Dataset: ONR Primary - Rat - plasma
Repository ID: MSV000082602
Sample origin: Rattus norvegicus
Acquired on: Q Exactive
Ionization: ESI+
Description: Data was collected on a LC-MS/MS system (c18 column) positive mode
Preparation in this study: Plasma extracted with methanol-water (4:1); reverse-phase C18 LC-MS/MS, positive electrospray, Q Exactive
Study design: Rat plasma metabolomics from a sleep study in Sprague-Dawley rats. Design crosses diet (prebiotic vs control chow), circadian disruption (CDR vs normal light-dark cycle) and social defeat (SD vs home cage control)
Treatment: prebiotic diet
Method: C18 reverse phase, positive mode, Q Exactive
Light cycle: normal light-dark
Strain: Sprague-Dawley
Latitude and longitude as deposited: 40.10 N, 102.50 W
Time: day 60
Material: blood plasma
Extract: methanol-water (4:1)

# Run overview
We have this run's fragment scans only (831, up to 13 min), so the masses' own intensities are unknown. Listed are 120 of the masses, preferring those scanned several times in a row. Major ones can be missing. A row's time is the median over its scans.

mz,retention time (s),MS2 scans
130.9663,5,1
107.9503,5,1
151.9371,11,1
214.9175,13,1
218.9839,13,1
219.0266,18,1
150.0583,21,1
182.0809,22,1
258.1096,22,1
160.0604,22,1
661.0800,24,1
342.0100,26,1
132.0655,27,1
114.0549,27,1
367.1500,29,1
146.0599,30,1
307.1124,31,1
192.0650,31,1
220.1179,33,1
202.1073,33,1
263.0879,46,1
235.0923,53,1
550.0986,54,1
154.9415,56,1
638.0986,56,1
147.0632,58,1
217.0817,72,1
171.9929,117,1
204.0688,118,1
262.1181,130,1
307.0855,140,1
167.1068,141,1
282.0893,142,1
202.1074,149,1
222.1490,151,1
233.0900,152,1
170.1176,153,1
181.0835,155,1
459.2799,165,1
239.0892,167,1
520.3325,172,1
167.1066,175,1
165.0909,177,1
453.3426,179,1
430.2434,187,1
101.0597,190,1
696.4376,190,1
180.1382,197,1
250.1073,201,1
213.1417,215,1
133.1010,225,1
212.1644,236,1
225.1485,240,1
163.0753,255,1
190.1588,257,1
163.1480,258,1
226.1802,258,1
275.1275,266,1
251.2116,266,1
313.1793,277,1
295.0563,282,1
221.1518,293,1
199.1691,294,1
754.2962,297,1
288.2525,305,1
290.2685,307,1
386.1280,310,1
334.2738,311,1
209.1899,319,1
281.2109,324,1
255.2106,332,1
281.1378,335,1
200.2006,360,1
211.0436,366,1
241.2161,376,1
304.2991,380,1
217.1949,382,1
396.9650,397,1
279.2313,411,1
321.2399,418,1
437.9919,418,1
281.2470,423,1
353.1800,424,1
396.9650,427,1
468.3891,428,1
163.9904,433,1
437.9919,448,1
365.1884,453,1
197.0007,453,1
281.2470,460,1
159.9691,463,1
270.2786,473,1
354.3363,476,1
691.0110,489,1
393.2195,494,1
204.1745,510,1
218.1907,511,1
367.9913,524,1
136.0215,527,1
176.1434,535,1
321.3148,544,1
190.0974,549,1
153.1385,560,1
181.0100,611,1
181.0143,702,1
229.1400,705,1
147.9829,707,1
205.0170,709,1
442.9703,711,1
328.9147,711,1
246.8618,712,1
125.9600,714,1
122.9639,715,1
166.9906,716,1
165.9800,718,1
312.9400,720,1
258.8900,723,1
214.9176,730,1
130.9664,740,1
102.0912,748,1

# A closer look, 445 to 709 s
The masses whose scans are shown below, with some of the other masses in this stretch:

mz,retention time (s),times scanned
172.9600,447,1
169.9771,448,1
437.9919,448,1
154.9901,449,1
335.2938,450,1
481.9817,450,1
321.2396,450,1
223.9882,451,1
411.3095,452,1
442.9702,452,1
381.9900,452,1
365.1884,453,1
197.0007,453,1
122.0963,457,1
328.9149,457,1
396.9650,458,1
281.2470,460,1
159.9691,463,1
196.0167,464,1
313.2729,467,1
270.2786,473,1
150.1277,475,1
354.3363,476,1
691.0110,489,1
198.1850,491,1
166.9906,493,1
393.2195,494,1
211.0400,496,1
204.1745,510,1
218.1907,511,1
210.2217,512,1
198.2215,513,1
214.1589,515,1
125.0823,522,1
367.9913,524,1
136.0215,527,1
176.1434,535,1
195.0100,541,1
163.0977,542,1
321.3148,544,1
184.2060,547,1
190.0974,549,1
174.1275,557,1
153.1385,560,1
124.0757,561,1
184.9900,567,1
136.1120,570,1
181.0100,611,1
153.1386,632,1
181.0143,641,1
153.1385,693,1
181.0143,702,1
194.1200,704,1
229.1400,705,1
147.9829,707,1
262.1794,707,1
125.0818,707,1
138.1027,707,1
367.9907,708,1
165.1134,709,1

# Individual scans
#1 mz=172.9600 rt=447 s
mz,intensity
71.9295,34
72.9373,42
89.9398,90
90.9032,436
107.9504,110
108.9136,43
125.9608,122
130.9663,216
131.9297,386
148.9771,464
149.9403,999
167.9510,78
Likely inorganic or metal-containing ion. (p = 0.80)

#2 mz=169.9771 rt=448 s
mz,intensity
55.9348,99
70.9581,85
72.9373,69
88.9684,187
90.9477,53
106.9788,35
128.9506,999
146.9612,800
Likely inorganic or metal-containing ion. (p = 0.80)

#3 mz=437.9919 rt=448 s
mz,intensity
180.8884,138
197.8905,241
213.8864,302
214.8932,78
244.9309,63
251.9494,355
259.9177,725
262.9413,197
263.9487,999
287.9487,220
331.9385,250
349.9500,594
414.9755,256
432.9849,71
Likely inorganic or metal-containing ion. (p = 0.80)

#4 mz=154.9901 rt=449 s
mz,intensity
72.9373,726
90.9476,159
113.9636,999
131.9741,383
Likely inorganic or metal-containing ion. (p = 0.80)

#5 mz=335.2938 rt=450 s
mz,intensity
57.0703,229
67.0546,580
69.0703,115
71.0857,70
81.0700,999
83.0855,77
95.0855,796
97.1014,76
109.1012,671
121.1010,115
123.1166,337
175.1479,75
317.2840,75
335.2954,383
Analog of FA 20:3; mass difference +28.0313, +C2H4. Likely C22H38O2, observed as [M+H]+. Reads as C2H4 more (chain two carbons longer, or two methyls). The link is tentative.
Assigned peaks:
- 57.0703: C4H9+
- 67.0546: C5H7+
- 69.0703: C5H9+
- 81.0700: C6H9+
- 83.0855: C6H11+
- 95.0855: C7H11+
- 97.1014: C7H13+
- 109.1012: C8H13+
- 121.1010: C9H13+
- 123.1166: C9H15+
- 175.1479: C13H19+
- 317.2840: C22H37O+
- 335.2954: precursor

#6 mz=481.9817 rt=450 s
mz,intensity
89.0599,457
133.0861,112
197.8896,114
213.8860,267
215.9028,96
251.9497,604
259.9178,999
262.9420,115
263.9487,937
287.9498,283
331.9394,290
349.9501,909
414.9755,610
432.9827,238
Likely inorganic or metal-containing ion. (p = 0.80)

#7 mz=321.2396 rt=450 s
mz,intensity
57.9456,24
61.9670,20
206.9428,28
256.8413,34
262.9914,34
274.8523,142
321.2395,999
Best ion formula, uncertain: C18H34NaO3+. Another ion of the same compound would help confirm this.

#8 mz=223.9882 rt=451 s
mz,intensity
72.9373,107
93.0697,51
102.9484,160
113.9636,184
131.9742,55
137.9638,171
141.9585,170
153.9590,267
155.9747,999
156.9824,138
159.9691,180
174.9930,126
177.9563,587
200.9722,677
Likely inorganic or metal-containing ion. (p = 0.80)

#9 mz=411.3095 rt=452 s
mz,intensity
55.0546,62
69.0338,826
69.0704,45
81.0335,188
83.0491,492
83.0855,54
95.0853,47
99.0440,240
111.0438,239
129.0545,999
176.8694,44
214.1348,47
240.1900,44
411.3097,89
The ion is C24H43O5+. (p = 0.93).
Assigned peaks:
- 55.0546: C4H7+
- 69.0338: C4H5O+
- 69.0704: C5H9+
- 81.0335: C5H5O+
- 83.0491: C5H7O+
- 83.0855: C6H11+
- 95.0853: C7H11+
- 99.0440: C5H7O2+
- 111.0438: C6H7O2+
- 129.0545: C6H9O3+
- 411.3097: precursor

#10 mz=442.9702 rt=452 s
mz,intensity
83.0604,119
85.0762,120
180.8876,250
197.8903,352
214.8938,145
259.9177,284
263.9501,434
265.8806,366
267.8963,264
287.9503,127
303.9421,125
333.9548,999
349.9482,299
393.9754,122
Likely inorganic or metal-containing ion. (p = 0.80)

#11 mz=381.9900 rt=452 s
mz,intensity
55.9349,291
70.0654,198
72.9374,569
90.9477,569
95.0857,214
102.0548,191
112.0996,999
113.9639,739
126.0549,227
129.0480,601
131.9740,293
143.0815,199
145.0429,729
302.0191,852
Small ions: 143.0815 C6H11N2O2+, 126.0549 C6H8NO2+, 102.0548 C4H8NO2+, 95.0857 C7H11+, 70.0654 C4H8N+. Commonly read as 70.0654 (proline immonium), though other structures fit. No confident formula. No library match.

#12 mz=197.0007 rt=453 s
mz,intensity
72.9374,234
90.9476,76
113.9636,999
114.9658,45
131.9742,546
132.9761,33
Likely inorganic or metal-containing ion. (p = 0.80)

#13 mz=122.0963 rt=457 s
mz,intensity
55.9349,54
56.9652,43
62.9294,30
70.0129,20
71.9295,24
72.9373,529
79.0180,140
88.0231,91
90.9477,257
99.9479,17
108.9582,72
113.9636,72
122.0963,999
Best ion formula, uncertain: C8H12N+.

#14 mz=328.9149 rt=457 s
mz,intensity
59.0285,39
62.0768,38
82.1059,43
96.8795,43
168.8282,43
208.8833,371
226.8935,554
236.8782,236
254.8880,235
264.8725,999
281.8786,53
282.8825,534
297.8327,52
Likely inorganic or metal-containing ion. (p = 0.80)

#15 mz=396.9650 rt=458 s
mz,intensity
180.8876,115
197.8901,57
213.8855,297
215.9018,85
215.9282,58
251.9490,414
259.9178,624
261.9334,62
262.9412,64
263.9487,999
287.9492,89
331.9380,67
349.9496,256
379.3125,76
Likely inorganic or metal-containing ion. (p = 0.80)

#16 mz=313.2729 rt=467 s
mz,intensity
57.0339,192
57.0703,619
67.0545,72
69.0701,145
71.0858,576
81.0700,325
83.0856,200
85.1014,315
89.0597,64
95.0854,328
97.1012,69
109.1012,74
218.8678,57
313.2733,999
The ion is C19H37O3+. (p = 1.00). Likely class: Glycerolipids.
Assigned peaks:
- 57.0339: C3H5O+
- 57.0703: C4H9+
- 67.0545: C5H7+
- 69.0701: C5H9+
- 71.0858: C5H11+
- 81.0700: C6H9+
- 83.0856: C6H11+
- 85.1014: C6H13+
- 95.0854: C7H11+
- 97.1012: C7H13+
- 109.1012: C8H13+
- 313.2733: precursor

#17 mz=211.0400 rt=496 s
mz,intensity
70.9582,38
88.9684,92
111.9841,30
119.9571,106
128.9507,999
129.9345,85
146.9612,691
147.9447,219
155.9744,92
Likely inorganic or metal-containing ion. (p = 0.80)

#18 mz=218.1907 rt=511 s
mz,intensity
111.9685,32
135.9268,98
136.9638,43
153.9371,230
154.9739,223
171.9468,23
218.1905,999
Likely inorganic or metal-containing ion. (p = 0.80)

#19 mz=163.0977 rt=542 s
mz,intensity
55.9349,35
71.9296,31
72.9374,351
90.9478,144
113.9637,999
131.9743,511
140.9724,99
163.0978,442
Best ion formula, uncertain: C8H11N4+. The call may need more than this one scan. Much of the strong signal is not assigned to this ion.

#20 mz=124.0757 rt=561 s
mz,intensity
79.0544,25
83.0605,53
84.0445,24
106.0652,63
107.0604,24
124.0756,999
C7H10NO+; most likely C7H9NO as [M+H]+. No structure assigned. (p = 0.99).
Candidates for C7H9NO [M+H]+, with the chance of each:
- 2-Amino-4-methylphenol, Cc1ccc(O)c(N)c1 (5%)
- 6-methyl-2-pyridinemethanol, Cc1cccc(CO)n1 (4%)
- 2-Aminobenzyl alcohol, Nc1ccccc1CO (4%)
- not listed (87%)
Assigned peaks:
- 79.0544: C6H7+
- 84.0445: C4H6NO+
- 106.0652: C7H8N+
- 124.0756: precursor

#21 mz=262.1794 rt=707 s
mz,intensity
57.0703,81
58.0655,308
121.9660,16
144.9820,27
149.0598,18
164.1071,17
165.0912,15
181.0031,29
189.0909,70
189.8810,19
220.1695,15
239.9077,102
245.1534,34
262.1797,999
The ion is C16H24NO2+. (p = 1.00).
Assigned peaks:
- 57.0703: C4H9+
- 58.0655: C3H8N+
- 149.0598: C9H9O2+
- 164.1071: C10H14NO+
- 165.0912: C10H13O2+
- 189.0909: C12H13O2+
- 220.1695: C14H22NO+
- 245.1534: C16H21O2+
- 262.1797: precursor

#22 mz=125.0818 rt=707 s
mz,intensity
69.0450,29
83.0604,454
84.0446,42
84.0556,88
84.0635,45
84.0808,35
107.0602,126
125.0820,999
C5H9N4+; most likely C5H8N4 as [M+H]+. No structure assigned. (p = 0.93).
Candidates for C5H8N4 [M+H]+, with the chance of each:
- 4,6-dimethyl-1,3,5-triazin-2-amine, Cc1nc(C)nc(N)n1 (22%)
- not listed (78%)
Assigned peaks:
- 69.0450: C3H5N2+
- 83.0604: C4H7N2+
- 84.0556: C3H6N3+
- 125.0820: precursor

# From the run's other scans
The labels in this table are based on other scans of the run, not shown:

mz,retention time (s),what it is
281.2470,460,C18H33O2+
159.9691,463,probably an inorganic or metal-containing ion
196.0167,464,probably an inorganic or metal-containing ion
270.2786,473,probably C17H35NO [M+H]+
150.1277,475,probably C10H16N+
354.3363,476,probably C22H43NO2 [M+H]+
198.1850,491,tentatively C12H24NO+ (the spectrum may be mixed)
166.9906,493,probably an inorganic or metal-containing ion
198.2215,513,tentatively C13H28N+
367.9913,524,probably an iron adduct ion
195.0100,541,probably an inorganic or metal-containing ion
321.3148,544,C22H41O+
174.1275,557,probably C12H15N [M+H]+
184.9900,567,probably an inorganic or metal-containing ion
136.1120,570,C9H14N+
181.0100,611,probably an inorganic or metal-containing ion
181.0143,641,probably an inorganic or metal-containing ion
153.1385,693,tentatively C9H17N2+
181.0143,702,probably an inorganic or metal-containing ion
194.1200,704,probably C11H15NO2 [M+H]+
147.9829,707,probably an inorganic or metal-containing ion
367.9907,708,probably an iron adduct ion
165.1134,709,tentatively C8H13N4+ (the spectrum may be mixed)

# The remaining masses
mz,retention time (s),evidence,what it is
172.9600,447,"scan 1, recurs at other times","probably an inorganic or metal-containing ion (perhaps background, or a peak's tail)"
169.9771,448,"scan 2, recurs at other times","probably an inorganic or metal-containing ion (perhaps background, or a peak's tail)"
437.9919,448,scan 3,probably an inorganic or metal-containing ion
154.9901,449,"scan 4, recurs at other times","probably an inorganic or metal-containing ion (perhaps background, or a peak's tail)"
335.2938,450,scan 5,probably C22H38O2 [M+H]+
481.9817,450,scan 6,probably an inorganic or metal-containing ion
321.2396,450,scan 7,tentatively C18H34NaO3+
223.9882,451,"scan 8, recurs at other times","probably an inorganic or metal-containing ion (perhaps background, or a peak's tail)"
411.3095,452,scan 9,C24H43O5+
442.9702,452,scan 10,probably an inorganic or metal-containing ion
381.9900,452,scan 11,no label
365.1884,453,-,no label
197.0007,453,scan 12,probably an inorganic or metal-containing ion
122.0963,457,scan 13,tentatively C8H12N+
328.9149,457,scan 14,probably an inorganic or metal-containing ion
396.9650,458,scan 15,probably an inorganic or metal-containing ion
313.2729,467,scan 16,C19H37O3+
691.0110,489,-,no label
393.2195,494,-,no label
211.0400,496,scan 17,probably an inorganic or metal-containing ion
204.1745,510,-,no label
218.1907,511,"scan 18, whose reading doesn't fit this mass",no label
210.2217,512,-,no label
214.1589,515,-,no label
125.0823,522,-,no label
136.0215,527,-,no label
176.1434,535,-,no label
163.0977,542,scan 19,tentatively C8H11N4+ (the spectrum may be mixed)
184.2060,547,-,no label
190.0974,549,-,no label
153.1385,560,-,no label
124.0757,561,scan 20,probably C7H9NO [M+H]+
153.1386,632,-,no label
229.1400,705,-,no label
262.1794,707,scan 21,C16H24NO2+
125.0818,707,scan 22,probably C5H8N4 [M+H]+
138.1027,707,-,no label